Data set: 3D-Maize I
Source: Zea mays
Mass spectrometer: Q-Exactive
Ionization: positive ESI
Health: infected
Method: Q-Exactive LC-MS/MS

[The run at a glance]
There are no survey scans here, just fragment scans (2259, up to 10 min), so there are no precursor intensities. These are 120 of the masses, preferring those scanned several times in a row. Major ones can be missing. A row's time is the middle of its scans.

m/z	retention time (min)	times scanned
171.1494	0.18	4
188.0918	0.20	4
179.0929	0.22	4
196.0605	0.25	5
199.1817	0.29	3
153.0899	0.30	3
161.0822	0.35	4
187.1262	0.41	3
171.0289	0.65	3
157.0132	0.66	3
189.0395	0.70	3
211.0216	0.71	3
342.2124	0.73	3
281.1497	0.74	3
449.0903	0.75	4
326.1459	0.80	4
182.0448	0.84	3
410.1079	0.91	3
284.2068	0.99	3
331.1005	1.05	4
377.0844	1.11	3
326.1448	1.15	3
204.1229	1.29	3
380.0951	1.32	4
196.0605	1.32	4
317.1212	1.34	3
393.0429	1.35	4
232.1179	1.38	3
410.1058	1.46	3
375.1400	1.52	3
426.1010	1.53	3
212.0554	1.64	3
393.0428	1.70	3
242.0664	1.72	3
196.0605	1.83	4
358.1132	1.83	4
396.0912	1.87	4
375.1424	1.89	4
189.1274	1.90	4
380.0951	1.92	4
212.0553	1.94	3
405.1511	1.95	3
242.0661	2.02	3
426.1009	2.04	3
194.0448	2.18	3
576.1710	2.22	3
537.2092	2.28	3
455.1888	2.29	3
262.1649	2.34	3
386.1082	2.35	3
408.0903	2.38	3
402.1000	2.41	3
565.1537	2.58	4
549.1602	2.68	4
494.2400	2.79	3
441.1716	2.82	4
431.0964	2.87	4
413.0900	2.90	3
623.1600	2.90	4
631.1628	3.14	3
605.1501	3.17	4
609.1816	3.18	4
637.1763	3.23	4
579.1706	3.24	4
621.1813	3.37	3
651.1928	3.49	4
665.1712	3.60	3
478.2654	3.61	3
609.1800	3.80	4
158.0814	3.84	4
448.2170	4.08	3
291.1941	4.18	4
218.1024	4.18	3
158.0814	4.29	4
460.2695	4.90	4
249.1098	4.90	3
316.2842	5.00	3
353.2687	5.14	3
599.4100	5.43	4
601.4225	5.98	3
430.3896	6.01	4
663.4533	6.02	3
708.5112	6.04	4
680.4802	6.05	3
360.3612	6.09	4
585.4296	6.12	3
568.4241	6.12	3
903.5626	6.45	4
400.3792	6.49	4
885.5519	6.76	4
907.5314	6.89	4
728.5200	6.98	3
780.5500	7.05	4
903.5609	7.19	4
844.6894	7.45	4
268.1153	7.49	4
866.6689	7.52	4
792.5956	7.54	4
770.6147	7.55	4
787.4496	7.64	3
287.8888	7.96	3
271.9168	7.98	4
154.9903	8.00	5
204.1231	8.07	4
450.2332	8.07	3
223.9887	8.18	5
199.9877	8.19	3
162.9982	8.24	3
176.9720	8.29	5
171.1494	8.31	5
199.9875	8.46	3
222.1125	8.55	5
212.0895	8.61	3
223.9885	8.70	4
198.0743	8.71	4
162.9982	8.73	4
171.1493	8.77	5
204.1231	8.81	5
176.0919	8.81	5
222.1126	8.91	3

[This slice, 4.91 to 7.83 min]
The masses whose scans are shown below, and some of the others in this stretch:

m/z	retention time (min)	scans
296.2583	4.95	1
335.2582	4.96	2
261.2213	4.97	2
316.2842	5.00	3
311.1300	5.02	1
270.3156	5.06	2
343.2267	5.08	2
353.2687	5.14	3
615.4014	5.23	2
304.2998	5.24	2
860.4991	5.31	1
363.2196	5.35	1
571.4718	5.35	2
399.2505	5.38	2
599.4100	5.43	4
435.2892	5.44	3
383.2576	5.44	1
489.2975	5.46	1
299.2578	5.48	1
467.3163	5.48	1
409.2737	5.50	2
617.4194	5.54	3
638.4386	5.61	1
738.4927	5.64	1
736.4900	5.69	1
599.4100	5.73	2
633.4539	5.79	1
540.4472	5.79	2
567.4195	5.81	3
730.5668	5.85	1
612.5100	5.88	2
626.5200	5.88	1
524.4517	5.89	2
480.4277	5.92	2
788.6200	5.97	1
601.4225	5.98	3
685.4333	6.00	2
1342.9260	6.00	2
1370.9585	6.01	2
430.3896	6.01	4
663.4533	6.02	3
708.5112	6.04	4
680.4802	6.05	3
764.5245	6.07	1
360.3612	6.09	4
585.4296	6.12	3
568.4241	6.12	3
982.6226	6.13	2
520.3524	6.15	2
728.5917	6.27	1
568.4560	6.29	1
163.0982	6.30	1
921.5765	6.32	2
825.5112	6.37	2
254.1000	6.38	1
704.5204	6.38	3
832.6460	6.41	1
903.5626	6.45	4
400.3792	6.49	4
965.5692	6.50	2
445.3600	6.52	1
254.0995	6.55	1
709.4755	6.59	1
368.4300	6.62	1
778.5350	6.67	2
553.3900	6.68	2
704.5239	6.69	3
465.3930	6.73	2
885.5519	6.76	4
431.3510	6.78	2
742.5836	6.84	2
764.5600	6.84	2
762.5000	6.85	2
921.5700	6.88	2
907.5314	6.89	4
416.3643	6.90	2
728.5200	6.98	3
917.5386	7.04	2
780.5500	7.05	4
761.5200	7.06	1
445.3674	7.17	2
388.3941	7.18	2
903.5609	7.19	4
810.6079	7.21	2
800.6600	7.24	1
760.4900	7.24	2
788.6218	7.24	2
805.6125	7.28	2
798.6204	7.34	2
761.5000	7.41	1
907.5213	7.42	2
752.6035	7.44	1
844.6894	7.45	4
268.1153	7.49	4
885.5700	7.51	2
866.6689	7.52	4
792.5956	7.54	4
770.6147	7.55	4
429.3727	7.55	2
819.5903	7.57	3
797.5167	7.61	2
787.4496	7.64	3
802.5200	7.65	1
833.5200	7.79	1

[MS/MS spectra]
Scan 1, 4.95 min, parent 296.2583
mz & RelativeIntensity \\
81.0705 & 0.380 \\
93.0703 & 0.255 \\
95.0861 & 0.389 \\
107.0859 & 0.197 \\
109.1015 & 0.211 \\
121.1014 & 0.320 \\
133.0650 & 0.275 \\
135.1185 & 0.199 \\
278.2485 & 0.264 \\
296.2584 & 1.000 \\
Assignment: Ion formula C18H34NO2+; adduct and structure open. (p = 0.98).
Peak assignments: 296.2584 = C18H34NO2+ precursor; 278.2485 = C18H32NO+ (loss of H2O); 133.0650 = C9H9O+; 121.1014 = C9H13+; 109.1015 = C8H13+; 107.0859 = C8H11+; 95.0861 = C7H11+; 93.0703 = C7H9+; 81.0705 = C6H9+

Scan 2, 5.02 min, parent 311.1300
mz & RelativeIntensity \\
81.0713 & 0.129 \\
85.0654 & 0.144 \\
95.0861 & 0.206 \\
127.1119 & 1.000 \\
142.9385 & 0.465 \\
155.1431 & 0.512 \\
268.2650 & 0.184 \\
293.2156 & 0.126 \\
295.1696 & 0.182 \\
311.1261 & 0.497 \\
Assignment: By mass alone: 95.0861 C7H11+, 85.0654 C5H9O+. Formula: undetermined. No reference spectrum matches.

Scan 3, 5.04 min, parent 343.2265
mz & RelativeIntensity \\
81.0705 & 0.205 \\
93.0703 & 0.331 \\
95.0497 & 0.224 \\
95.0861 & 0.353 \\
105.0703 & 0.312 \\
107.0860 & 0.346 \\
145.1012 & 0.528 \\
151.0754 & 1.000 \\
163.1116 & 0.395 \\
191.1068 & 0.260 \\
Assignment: Ion formula C22H31O3+; adduct and structure open. (p = 1.00).
Peak assignments: 191.1068 = C12H15O2+; 163.1116 = C11H15O+; 151.0754 = C9H11O2+; 145.1012 = C11H13+; 107.0860 = C8H11+; 105.0703 = C8H9+; 95.0861 = C7H11+; 95.0497 = C6H7O+; 93.0703 = C7H9+; 81.0705 = C6H9+

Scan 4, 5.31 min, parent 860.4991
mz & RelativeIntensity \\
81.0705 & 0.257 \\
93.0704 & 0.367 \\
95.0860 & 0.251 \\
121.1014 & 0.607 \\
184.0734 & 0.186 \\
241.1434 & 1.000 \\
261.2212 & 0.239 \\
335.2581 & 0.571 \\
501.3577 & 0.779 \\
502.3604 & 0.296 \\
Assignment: By mass alone: 121.1014 C9H13+, 95.0860 C7H11+, 93.0704 C7H9+, 81.0705 C6H9+. Formula: undetermined. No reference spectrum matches.

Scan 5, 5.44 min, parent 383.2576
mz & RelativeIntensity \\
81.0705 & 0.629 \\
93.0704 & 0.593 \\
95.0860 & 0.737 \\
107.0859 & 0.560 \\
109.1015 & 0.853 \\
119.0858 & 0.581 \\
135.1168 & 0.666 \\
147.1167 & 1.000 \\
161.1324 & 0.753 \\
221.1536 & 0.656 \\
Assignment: Best ion formula, uncertain: C25H35O3+. (p = 0.81).
Peak assignments: 221.1536 = C14H21O2+; 161.1324 = C12H17+; 147.1167 = C11H15+; 135.1168 = C10H15+; 119.0858 = C9H11+; 109.1015 = C8H13+; 107.0859 = C8H11+; 95.0860 = C7H11+; 93.0704 = C7H9+; 81.0705 = C6H9+

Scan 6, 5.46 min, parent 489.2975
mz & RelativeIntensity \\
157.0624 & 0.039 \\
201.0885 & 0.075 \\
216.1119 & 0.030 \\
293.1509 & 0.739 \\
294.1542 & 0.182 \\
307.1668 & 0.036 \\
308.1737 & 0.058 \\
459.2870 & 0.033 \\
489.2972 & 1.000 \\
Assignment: Ion C30H42NaO4+, likely [M+Na]+ of C30H42O4; structure open. (p = 0.94).
Peak assignments: 489.2972 = C30H42NaO4+ precursor; 459.2870 = C29H40NaO3+ (loss of CH2O); 307.1668 = C19H24NaO2+; 293.1509 = C18H22NaO2+; 201.0885 = C11H14NaO2+; 157.0624 = C9H10NaO+

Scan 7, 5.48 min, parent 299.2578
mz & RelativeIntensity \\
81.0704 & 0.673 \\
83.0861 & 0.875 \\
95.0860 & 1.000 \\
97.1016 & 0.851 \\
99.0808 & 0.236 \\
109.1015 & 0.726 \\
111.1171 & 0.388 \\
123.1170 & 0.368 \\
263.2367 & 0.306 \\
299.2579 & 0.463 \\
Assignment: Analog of FA 18:2; mass difference +18.0106, +H2O. That gives C18H35O3+. Likely change: water added: a hydrated form, or a less dehydrated ion of the same compound. Treat the relationship as a lead only.
Peak assignments: 299.2579 = C18H35O3+ precursor; 263.2367 = C18H31O+ (loss of 2 H2O); 123.1170 = C9H15+; 111.1171 = C8H15+; 109.1015 = C8H13+; 99.0808 = C6H11O+; 97.1016 = C7H13+; 95.0860 = C7H11+; 83.0861 = C6H11+; 81.0704 = C6H9+

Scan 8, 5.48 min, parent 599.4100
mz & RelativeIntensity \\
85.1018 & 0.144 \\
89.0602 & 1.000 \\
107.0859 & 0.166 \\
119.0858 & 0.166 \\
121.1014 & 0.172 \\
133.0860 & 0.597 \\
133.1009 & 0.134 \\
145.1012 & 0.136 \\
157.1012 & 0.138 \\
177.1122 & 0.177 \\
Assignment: Ion formula C40H55O4+; adduct and structure open. (p = 0.90). Likely class: Prenol lipids.
Peak assignments: 157.1012 = C12H13+; 145.1012 = C11H13+; 133.1009 = C10H13+; 121.1014 = C9H13+; 119.0858 = C9H11+; 107.0859 = C8H11+; 85.1018 = C6H13+

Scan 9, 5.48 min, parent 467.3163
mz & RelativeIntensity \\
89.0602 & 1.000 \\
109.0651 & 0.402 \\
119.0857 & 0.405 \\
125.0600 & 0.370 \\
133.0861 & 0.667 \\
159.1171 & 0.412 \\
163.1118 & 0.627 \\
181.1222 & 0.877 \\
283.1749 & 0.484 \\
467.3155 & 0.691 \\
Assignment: Appears at about the same time as scan 6, and the two masses fit one molecule, C30H42O4, as [M+Na]+ there and [M+H]+ here. So this ion is probably C30H43O4+.
Peak assignments: 467.3155 = C30H43O4+ precursor; 181.1222 = C11H17O2+; 163.1118 = C11H15O+; 159.1171 = C12H15+; 125.0600 = C7H9O2+; 119.0857 = C9H11+; 109.0651 = C7H9O+

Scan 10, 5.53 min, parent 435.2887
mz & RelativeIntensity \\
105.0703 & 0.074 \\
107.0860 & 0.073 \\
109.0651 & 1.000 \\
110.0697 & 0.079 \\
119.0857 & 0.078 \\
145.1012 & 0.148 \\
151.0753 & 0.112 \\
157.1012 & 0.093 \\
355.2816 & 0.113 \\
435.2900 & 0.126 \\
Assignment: Ion formula C29H39O3+; adduct and structure open. (p = 0.98).
Peak assignments: 435.2900 = C29H39O3+ precursor; 157.1012 = C12H13+; 151.0753 = C9H11O2+; 145.1012 = C11H13+; 119.0857 = C9H11+; 109.0651 = C7H9O+; 107.0860 = C8H11+; 105.0703 = C8H9+

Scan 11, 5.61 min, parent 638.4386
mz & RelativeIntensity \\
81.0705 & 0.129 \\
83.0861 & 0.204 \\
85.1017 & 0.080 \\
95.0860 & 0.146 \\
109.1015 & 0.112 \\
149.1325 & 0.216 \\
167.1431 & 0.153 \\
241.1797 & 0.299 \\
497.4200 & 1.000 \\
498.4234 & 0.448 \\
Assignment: Ion formula C32H65NO9P+; adduct and structure open. (p = 1.00). Likely class: Glycerophospholipids.
Peak assignments: 497.4200 = C30H57O5+; 241.1797 = C14H25O3+; 167.1431 = C11H19O+; 149.1325 = C11H17+; 109.1015 = C8H13+; 95.0860 = C7H11+; 85.1017 = C6H13+; 83.0861 = C6H11+; 81.0705 = C6H9+

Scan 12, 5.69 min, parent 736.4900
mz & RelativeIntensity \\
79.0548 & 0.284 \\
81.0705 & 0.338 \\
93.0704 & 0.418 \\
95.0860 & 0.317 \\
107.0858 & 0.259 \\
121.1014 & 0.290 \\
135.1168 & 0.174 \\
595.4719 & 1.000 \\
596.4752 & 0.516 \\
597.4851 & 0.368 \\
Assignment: Ion formula C39H72NNaO8P+; adduct and structure open. (p = 0.96). Likely class: Glycerophospholipids. Another ion of the same compound would help confirm this.
Peak assignments: 135.1168 = C10H15+; 121.1014 = C9H13+; 107.0858 = C8H11+; 95.0860 = C7H11+; 93.0704 = C7H9+; 81.0705 = C6H9+; 79.0548 = C6H7+

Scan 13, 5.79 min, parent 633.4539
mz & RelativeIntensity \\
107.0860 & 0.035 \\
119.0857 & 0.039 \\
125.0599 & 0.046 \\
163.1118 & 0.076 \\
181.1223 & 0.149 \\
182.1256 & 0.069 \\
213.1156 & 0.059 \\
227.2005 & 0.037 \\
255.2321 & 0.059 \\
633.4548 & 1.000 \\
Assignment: By mass alone: 119.0857 C9H11+, 107.0860 C8H11+. Formula: undetermined. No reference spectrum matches.

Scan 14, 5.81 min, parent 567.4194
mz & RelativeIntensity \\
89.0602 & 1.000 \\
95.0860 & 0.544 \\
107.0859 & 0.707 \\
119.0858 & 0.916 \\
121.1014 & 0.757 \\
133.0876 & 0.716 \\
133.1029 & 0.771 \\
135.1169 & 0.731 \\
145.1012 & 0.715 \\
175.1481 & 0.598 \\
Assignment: Ion C40H55O2+, likely [M+H]+ of C40H54O2; structure open. (p = 0.98). Likely class: Prenol lipids.
Peak assignments: 175.1481 = C13H19+; 145.1012 = C11H13+; 135.1169 = C10H15+; 121.1014 = C9H13+; 119.0858 = C9H11+; 107.0859 = C8H11+; 95.0860 = C7H11+

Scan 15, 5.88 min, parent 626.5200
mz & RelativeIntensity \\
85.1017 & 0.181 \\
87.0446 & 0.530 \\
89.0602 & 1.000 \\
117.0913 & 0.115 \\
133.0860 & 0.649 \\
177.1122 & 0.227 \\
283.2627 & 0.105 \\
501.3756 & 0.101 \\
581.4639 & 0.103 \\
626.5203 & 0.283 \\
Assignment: Ion C33H72NO9+, likely [M+NH4]+ of C33H68O9; structure open. (p = 0.96). Likely class: Organooxygen compounds.
Peak assignments: 626.5203 = C33H72NO9+ precursor; 581.4639 = C31H65O9+ (loss of C2H7N); 283.2627 = C18H35O2+; 117.0913 = C6H13O2+; 87.0446 = C4H7O2+; 85.1017 = C6H13+
Possible structures for C33H68O9 [M+NH4]+ (probability): 44% CCCCCCCCCCCCCCCCCOCCOCCOCCOCCOCCOCCOCCOCCO; 3% CCCCCCCCCCCCCCCOCCOCCOCCOCCOCCOCCOCCOCCOCC; 53% other

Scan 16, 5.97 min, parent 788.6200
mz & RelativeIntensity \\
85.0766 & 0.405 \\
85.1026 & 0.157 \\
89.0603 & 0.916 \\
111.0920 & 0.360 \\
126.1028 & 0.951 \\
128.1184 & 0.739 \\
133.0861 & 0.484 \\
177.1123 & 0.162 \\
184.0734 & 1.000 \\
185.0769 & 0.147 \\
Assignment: Lipid: PC 36:1 (C44H86NO8P, [M+H]+).
Peak assignments: 184.0734 = C5H15NO4P+

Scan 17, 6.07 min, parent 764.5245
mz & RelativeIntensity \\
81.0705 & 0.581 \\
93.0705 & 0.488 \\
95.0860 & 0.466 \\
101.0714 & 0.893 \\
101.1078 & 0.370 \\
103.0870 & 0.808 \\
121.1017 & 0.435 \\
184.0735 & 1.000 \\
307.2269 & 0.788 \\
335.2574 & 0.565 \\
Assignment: Precursor ion composition C43H75NO8P+; no structure assigned.
Peak assignments: 335.2574 = C21H35O3+; 307.2269 = C19H31O3+; 184.0735 = C5H15NO4P+; 121.1017 = C9H13+; 95.0860 = C7H11+; 93.0705 = C7H9+; 81.0705 = C6H9+

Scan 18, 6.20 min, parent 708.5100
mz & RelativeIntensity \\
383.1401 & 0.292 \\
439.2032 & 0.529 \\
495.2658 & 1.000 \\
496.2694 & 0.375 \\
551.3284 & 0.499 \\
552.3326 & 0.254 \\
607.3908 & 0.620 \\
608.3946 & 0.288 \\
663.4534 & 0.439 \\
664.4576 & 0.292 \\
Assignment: Precursor loses C2H7N to 663.4534. Formula: undetermined. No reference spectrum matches.

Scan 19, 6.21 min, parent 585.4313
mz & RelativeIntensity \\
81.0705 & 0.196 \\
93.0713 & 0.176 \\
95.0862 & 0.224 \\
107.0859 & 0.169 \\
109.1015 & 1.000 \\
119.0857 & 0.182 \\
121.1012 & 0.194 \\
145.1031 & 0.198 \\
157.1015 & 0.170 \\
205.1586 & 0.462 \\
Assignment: [M+H]+ of C40H56O3; probably Antheraxanthin, CC(C=CC=C(C)C=CC1=C(C)CC(O)CC1(C)C)=CC=CC=C(C)C=CC=C(C)C=CC12OC1(C)CC(O)CC2(C)C or a near isomer. (p = 0.75). Likely class: Prenol lipids. A better scan would help confirm this.
Peak assignments: 205.1586 = C14H21O+; 157.1015 = C12H13+; 121.1012 = C9H13+; 119.0857 = C9H11+; 109.1015 = C8H13+; 107.0859 = C8H11+; 95.0862 = C7H11+; 81.0705 = C6H9+
Possible structures for C40H56O3 [M+H]+ (probability): 42% Antheraxanthin, CC(C=CC=C(C)C=CC1=C(C)CC(O)CC1(C)C)=CC=CC=C(C)C=CC=C(C)C=CC12OC1(C)CC(O)CC2(C)C; 11% Flavoxanthin, CC(C=CC=C(C)C=CC1C(C)=CC(O)CC1(C)C)=CC=CC=C(C)C=CC=C(C)C1C=C2C(C)(C)CC(O)CC2(C)O1; 6% CC(C=CC=C(C)C=CC1C(C)=CC(O)CC1(C)C)=CC=CC=C(C)C=CC=C(C)C=CC1(O)C(C)=CC(O)CC1(C)C; 41% other

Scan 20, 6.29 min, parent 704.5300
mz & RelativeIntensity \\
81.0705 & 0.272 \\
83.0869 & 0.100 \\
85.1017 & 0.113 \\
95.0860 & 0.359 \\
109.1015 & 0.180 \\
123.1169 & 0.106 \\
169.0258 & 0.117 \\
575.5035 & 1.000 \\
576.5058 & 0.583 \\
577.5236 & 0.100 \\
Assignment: Best ion formula, uncertain: C38H74NO10+. This spectrum alone may not be enough to confirm it. (p = 0.54).
Peak assignments: 577.5236 = C37H69O4+; 575.5035 = C37H67O4+; 123.1169 = C9H15+; 109.1015 = C8H13+; 95.0860 = C7H11+; 85.1017 = C6H13+; 81.0705 = C6H9+

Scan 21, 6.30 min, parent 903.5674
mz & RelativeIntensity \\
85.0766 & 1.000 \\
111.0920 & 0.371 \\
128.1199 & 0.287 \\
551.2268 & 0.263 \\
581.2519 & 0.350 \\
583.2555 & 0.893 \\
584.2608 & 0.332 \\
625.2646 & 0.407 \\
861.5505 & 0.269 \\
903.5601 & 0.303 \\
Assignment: By mass alone: 111.0920 C6H11N2+, 85.0766 C4H9N2+. Formula: undetermined. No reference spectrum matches.

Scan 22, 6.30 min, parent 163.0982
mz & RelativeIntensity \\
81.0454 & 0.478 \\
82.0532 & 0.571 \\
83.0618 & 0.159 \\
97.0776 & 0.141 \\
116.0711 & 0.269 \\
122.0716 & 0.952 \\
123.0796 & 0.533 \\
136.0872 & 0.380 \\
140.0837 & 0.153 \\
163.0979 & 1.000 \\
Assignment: Ion formula C8H11N4+; adduct and structure open. A better scan would help confirm this. (p = 0.98).
Peak assignments: 163.0979 = C8H11N4+ precursor; 136.0872 = C7H10N3+ (loss of HCN); 123.0796 = C6H9N3+•; 122.0716 = C6H8N3+ (loss of C2H3N); 81.0454 = C4H5N2+ (loss of C4H6N2)

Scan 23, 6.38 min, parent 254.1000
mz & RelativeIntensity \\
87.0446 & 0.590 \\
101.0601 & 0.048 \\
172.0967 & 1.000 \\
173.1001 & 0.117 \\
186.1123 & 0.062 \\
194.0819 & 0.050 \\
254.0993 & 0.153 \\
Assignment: Tentatively 2-[acetyl(2-acetyloxyethyl)amino]ethyl acetate, CC(=O)OCCN(CCOC(C)=O)C(C)=O (C10H17NO5, [M+Na]+). (p = 0.65). Likely class: Carboxylic acids and derivatives.
Peak assignments: 254.0993 = C10H17NNaO5+ precursor; 194.0819 = C10H12NO3+; 186.1123 = C9H16NO3+ (loss of CHNaO2); 172.0967 = C8H14NO3+ (loss of C2H3NaO2); 101.0601 = C5H9O2+; 87.0446 = C4H7O2+
Possible structures for C10H17NO5 [M+Na]+ (probability): 65% 2-[acetyl(2-acetyloxyethyl)amino]ethyl acetate, CC(=O)OCCN(CCOC(C)=O)C(C)=O; 35% other

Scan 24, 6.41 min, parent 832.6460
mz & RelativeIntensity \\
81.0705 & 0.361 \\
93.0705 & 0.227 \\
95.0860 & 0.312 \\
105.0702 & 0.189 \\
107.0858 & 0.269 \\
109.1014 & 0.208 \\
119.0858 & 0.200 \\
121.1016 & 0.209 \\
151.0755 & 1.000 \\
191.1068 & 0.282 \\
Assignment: By mass alone: 121.1016 C9H13+, 119.0858 C9H11+, 109.1014 C8H13+, 107.0858 C8H11+, 105.0702 C8H9+, 95.0860 C7H11+, 93.0705 C7H9+, 81.0705 C6H9+. Formula: undetermined. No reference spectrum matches.

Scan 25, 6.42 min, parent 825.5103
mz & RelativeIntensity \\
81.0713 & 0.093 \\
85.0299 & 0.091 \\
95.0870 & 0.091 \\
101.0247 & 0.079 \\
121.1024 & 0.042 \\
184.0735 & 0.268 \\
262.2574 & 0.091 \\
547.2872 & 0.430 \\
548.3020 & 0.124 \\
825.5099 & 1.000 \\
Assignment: By mass alone: 121.1024 C9H13+. Formula: undetermined. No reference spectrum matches.

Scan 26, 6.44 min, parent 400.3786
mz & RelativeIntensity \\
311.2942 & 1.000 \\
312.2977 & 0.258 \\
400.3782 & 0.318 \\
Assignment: Tentatively 2-hydroxyethyl-dimethyl-(2-octadecanoyloxyethyl)azanium, CCCCCCCCCCCCCCCCCC(=O)OCC[N+](C)(C)CCO or a related isomer (C24H50NO3, [M]+). (p = 0.59).
Peak assignments: 400.3782 = C24H50NO3+ precursor; 311.2942 = C20H39O2+ (loss of C4H11NO)

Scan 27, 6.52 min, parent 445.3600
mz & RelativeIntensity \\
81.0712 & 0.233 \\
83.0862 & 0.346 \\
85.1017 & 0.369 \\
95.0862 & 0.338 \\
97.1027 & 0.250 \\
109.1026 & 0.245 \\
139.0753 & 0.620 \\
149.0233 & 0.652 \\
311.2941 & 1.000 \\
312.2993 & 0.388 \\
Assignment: By mass alone: 95.0862 C7H11+, 85.1017 C6H13+, 83.0862 C6H11+. Formula: undetermined. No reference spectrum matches.

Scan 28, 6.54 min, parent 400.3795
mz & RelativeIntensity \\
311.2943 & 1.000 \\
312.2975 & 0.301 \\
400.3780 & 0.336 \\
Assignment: Tentatively 2-hydroxyethyl-dimethyl-(2-octadecanoyloxyethyl)azanium, CCCCCCCCCCCCCCCCCC(=O)OCC[N+](C)(C)CCO or a related isomer (C24H50NO3, [M]+). (p = 0.59).
Peak assignments: 400.3780 = C24H50NO3+ precursor; 311.2943 = C20H39O2+ (loss of C4H11NO)

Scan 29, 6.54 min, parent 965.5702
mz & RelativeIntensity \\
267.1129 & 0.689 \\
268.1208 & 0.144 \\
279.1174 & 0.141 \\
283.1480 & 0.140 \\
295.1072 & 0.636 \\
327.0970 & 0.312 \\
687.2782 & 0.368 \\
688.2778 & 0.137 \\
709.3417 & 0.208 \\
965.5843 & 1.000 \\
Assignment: Formula: undetermined. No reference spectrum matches.

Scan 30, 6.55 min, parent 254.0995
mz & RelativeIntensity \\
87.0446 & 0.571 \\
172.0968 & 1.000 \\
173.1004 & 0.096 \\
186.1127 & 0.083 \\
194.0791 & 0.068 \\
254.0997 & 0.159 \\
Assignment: Tentatively 2-[acetyl(2-acetyloxyethyl)amino]ethyl acetate, CC(=O)OCCN(CCOC(C)=O)C(C)=O (C10H17NO5, [M+Na]+). (p = 0.65). Likely class: Carboxylic acids and derivatives.
Peak assignments: 254.0997 = C10H17NNaO5+ precursor; 194.0791 = C8H13NNaO3+ (loss of C2H4O2); 186.1127 = C9H16NO3+ (loss of CHNaO2); 172.0968 = C8H14NO3+ (loss of C2H3NaO2); 87.0446 = C4H7O2+
Possible structures for C10H17NO5 [M+Na]+ (probability): 65% 2-[acetyl(2-acetyloxyethyl)amino]ethyl acetate, CC(=O)OCCN(CCOC(C)=O)C(C)=O; 35% other

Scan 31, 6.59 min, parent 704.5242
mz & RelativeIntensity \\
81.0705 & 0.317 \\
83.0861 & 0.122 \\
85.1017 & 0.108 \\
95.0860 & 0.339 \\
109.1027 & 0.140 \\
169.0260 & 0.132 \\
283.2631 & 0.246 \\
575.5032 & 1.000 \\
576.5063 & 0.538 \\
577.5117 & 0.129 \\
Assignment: Ion C38H75NO8P+, likely [M+NH4]+ of C38H71O8P; structure open. (p = 0.96). Likely class: Glycerophospholipids.
Peak assignments: 575.5032 = C37H67O4+; 283.2631 = C18H35O2+; 169.0260 = C4H10O5P+; 95.0860 = C7H11+; 85.1017 = C6H13+; 83.0861 = C6H11+; 81.0705 = C6H9+

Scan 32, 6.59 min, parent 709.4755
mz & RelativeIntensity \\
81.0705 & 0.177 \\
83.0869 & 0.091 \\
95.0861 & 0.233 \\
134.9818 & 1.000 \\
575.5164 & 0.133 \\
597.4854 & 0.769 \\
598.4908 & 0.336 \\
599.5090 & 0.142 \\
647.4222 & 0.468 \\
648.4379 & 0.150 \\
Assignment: Ion C38H71NaO8P+, likely [M+Na]+ of C38H71O8P; structure open. (p = 0.96). Likely class: Glycerophospholipids.
Peak assignments: 134.9818 = CH5NaO4P+; 95.0861 = C7H11+; 81.0705 = C6H9+
Possible structures for C38H71O8P [M+Na]+ (probability): 18% CCCCCC=CCC=CCCCCCCCC(=O)OC(COC(=O)CCCCCCCCCCCCCCC)COP(=O)(O)OC; 4% CCCCCCC=CCC=CCCCCCCCC(=O)OC(COC(=O)CCCCCCCCCCCCCC)COP(=O)(O)OC; 3% CCCCC=CCC=CCCCCCCCC(=O)OC(COC(=O)CCCCCCCCCCCCCCCC)COP(=O)(O)OC; 3% CCCCCC=CCC=CCCCCCCCCCC(=O)OC(COC(=O)CCCCCCCCCCCCC)COP(=O)(O)OC; 3% CCCCCC=CCC=CCCCCCCCC(=O)OCC(COP(=O)(O)OC)OC(=O)CCCCCCCCCCCCCCC (in silico); 69% other

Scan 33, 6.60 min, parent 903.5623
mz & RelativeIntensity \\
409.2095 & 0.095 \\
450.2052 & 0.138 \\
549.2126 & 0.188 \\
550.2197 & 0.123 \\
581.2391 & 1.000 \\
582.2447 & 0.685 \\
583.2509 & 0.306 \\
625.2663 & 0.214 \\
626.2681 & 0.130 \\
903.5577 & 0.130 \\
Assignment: Best ion formula, uncertain: C55H75N4O7+. This spectrum alone may not be enough to confirm it. (p = 0.65).
Peak assignments: 903.5577 = C55H75N4O7+ precursor; 625.2663 = C35H37N4O7+; 581.2391 = C33H33N4O6+; 550.2197 = C32H30N4O5+•; 549.2126 = C32H29N4O5+; 409.2095 = C19H29N4O6+
Possible structures for C55H74N4O7 [M+H]+ (probability): 10% C=Cc1c(C)c2cc3nc(c4c5nc(cc6[nH]c(cc1[nH]2)c(C)c6CC)C(C)=C5C(=O)OC4(O)C(=O)OC)C(CCC(=O)OCC=C(C)CCCC(C)CCCC(C)CCCC(C)C)C3C; 90% other

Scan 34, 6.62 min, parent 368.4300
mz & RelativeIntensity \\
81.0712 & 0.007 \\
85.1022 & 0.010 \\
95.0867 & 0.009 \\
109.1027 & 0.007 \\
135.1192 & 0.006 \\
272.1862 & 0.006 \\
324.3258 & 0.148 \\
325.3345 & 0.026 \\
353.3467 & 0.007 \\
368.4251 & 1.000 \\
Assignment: By mass alone: 95.0867 C7H11+, 85.1022 C6H13+. Formula: undetermined. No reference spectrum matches.

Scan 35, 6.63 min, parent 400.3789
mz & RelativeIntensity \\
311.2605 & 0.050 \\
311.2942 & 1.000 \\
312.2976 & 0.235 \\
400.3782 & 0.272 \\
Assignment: Tentatively 2-hydroxyethyl-dimethyl-(2-octadecanoyloxyethyl)azanium, CCCCCCCCCCCCCCCCCC(=O)OCC[N+](C)(C)CCO or a related isomer (C24H50NO3, [M]+). (p = 0.59).
Peak assignments: 400.3782 = C24H50NO3+ precursor; 311.2942 = C20H39O2+ (loss of C4H11NO)

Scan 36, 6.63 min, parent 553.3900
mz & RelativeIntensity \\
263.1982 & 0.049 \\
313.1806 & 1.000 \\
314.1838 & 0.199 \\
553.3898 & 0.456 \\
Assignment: Ion C30H58NaO5S+, likely [M+Na]+ of C30H58O5S; structure open. (p = 0.71).
Peak assignments: 553.3898 = C30H58NaO5S+ precursor; 313.1806 = C15H30NaO3S+; 263.1982 = C15H28NaO2+
Possible structures for C30H58O5S [M+Na]+ (probability): 37% Didodecyl 3,3'-sulphinylbispropionate, CCCCCCCCCCCCOC(=O)CC[S+]([O-])CCC(=O)OCCCCCCCCCCCC; 63% other

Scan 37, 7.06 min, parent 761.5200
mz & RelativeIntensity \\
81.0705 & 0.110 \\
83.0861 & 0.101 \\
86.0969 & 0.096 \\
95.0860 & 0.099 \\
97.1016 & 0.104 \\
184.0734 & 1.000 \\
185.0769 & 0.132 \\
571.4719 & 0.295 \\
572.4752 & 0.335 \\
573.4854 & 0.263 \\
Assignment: By mass alone: 97.1016 C7H13+, 95.0860 C7H11+, 86.0969 C5H12N+, 83.0861 C6H11+, 81.0705 C6H9+. Formula: undetermined. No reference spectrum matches.

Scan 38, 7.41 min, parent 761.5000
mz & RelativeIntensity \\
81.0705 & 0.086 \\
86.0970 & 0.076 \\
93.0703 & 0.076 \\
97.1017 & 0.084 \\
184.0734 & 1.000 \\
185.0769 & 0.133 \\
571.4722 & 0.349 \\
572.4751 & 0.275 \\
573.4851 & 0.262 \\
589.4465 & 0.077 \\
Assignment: By mass alone: 97.1017 C7H13+, 93.0703 C7H9+, 86.0970 C5H12N+, 81.0705 C6H9+. Formula: undetermined. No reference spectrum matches.

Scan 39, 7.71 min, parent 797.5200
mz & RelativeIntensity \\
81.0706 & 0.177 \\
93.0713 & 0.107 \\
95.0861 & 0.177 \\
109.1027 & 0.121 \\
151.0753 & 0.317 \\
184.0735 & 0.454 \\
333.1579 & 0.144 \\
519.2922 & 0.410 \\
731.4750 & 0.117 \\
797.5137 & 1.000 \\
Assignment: By mass alone: 95.0861 C7H11+, 81.0706 C6H9+. Formula: undetermined. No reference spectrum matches.

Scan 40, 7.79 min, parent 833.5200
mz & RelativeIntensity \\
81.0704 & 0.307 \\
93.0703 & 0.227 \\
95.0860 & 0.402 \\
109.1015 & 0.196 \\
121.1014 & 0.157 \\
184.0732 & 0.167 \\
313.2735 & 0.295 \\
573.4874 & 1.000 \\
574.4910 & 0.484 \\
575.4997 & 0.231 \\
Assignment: Ion C43H78O13P+, likely [M+H]+ of C43H77O13P; structure open. (p = 0.89). Likely class: Glycerophospholipids. A better scan would help confirm this.
Peak assignments: 573.4874 = C37H65O4+; 313.2735 = C19H37O3+; 121.1014 = C9H13+; 109.1015 = C8H13+; 95.0860 = C7H11+; 93.0703 = C7H9+; 81.0704 = C6H9+

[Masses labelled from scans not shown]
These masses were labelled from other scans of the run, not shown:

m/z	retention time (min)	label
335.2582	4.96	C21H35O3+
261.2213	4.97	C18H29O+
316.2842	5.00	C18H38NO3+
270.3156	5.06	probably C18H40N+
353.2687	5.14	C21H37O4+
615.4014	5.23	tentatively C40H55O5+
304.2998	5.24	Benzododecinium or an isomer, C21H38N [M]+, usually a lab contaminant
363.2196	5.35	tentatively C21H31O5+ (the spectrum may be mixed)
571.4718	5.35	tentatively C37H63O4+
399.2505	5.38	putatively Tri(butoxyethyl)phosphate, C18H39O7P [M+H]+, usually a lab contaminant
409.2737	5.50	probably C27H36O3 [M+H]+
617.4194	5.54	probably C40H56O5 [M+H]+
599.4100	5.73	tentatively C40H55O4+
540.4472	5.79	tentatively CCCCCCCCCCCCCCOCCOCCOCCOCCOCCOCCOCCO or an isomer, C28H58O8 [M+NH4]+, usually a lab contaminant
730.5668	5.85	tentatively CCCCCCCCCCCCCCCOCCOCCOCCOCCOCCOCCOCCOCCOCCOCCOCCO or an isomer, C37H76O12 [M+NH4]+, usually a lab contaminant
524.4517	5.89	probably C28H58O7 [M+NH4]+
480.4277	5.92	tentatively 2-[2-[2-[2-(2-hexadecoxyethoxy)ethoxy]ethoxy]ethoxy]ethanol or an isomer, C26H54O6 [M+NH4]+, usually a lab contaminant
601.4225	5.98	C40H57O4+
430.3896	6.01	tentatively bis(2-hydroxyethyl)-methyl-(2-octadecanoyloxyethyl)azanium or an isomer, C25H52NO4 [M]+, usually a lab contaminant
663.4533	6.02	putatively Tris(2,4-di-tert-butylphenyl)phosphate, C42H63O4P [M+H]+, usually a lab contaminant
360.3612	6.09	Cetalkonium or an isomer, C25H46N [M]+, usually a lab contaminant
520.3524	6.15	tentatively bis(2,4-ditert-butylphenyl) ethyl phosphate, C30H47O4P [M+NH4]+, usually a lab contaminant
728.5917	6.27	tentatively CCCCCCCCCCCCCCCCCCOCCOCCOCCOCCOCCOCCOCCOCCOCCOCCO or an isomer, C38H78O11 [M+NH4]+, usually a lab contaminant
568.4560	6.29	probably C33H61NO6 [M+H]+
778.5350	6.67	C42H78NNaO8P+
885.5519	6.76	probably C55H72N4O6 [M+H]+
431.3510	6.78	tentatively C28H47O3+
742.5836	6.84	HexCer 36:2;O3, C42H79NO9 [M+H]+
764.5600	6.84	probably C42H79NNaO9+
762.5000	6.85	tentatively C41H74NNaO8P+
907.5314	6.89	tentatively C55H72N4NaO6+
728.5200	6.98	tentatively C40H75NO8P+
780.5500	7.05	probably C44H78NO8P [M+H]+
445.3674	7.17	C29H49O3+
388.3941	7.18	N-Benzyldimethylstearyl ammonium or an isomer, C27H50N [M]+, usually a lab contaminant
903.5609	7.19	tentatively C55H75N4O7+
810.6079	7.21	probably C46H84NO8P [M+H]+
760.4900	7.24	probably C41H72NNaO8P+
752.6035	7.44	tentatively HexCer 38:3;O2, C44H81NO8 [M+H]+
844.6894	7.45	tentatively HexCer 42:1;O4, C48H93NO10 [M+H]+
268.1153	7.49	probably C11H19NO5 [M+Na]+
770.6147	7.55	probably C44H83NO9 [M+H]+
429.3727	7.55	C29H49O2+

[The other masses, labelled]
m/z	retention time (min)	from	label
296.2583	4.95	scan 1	C18H34NO2+
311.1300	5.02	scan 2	unknown
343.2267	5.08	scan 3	C22H31O3+
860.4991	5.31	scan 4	unknown
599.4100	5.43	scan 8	C40H55O4+
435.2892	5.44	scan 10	C29H39O3+
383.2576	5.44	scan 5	tentatively C25H35O3+
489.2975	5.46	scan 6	probably C30H42O4 [M+Na]+
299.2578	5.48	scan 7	C18H35O3+
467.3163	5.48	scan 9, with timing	probably [M+H]+ of the molecule that gives 489.2975 (C30H42O4)
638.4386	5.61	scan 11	C32H65NO9P+
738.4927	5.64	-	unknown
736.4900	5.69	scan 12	probably C39H72NNaO8P+
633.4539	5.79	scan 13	unknown
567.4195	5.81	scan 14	probably C40H54O2 [M+H]+
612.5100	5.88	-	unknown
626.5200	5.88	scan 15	probably C33H68O9 [M+NH4]+
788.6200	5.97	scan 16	PC 36:1, C44H86NO8P [M+H]+
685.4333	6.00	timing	probably [M+Na]+ of the molecule that gives 663.4533 (putatively Tris(2,4-di-tert-butylphenyl)phosphate), usually a lab contaminant
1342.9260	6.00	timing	probably [2M+NH4]+ of the molecule that gives 663.4533 (putatively Tris(2,4-di-tert-butylphenyl)phosphate), usually a lab contaminant
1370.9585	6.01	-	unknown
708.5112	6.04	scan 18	unknown
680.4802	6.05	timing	probably [M+NH4]+ of the molecule that gives 663.4533 (putatively Tris(2,4-di-tert-butylphenyl)phosphate), usually a lab contaminant
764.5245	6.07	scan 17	C43H75NO8P+
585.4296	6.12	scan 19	likely Antheraxanthin or an isomer, C40H56O3 [M+H]+
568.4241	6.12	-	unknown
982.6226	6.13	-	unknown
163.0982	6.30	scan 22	probably C8H11N4+
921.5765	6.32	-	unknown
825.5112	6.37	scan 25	unknown
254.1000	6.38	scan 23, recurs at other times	tentatively 2-[acetyl(2-acetyloxyethyl)amino]ethyl acetate, C10H17NO5 [M+Na]+, usually a lab contaminant (perhaps background, or a peak's tail)
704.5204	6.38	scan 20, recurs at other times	tentatively C38H74NO10+ (perhaps background, or a peak's tail)
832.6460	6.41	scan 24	unknown
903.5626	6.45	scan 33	tentatively C55H75N4O7+
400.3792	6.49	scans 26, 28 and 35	tentatively 2-hydroxyethyl-dimethyl-(2-octadecanoyloxyethyl)azanium or an isomer, C24H50NO3 [M]+, usually a lab contaminant
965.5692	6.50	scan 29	unknown
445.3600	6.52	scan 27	unknown
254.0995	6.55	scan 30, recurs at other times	tentatively 2-[acetyl(2-acetyloxyethyl)amino]ethyl acetate, C10H17NO5 [M+Na]+, usually a lab contaminant (perhaps background, or a peak's tail)
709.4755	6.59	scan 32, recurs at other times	probably C38H71O8P [M+Na]+ (perhaps background, or a peak's tail)
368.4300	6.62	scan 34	unknown
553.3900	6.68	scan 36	probably C30H58O5S [M+Na]+
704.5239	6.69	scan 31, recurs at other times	probably C38H71O8P [M+NH4]+ (perhaps background, or a peak's tail)
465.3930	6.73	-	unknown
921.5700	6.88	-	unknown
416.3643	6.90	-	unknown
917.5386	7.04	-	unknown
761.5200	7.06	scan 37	unknown
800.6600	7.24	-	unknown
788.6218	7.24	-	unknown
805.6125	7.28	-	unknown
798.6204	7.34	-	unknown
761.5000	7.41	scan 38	unknown
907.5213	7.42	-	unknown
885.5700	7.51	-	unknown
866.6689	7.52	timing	probably [M+Na]+ of the molecule that gives 844.6894 (tentatively HexCer 42:1;O4)
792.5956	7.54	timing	probably [M+Na]+ of the molecule that gives 770.6147 (C44H83NO9)
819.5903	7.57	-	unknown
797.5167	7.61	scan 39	unknown
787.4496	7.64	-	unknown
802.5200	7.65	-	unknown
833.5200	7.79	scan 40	probably C43H77O13P [M+H]+

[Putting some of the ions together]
- At 5.46 min, 2 masses probably come from one molecule, C30H42O4: 489.2975 [M+Na]+ and 467.3163 [M+H]+.
- At 6.02 min, 4 masses probably come from one molecule, putatively Tris(2,4-di-tert-butylphenyl)phosphate (C42H63O4P), usually a lab contaminant: 663.4533 [M+H]+, 685.4333 [M+Na]+, 680.4802 [M+NH4]+ and 1342.9260 [2M+NH4]+.
- At 7.45 min, 2 masses probably come from one molecule, tentatively HexCer 42:1;O4 (C48H93NO10): 844.6894 [M+H]+ and 866.6689 [M+Na]+.
- At 7.55 min, 2 masses probably come from one molecule, C44H83NO9: 770.6147 [M+H]+ and 792.5956 [M+Na]+.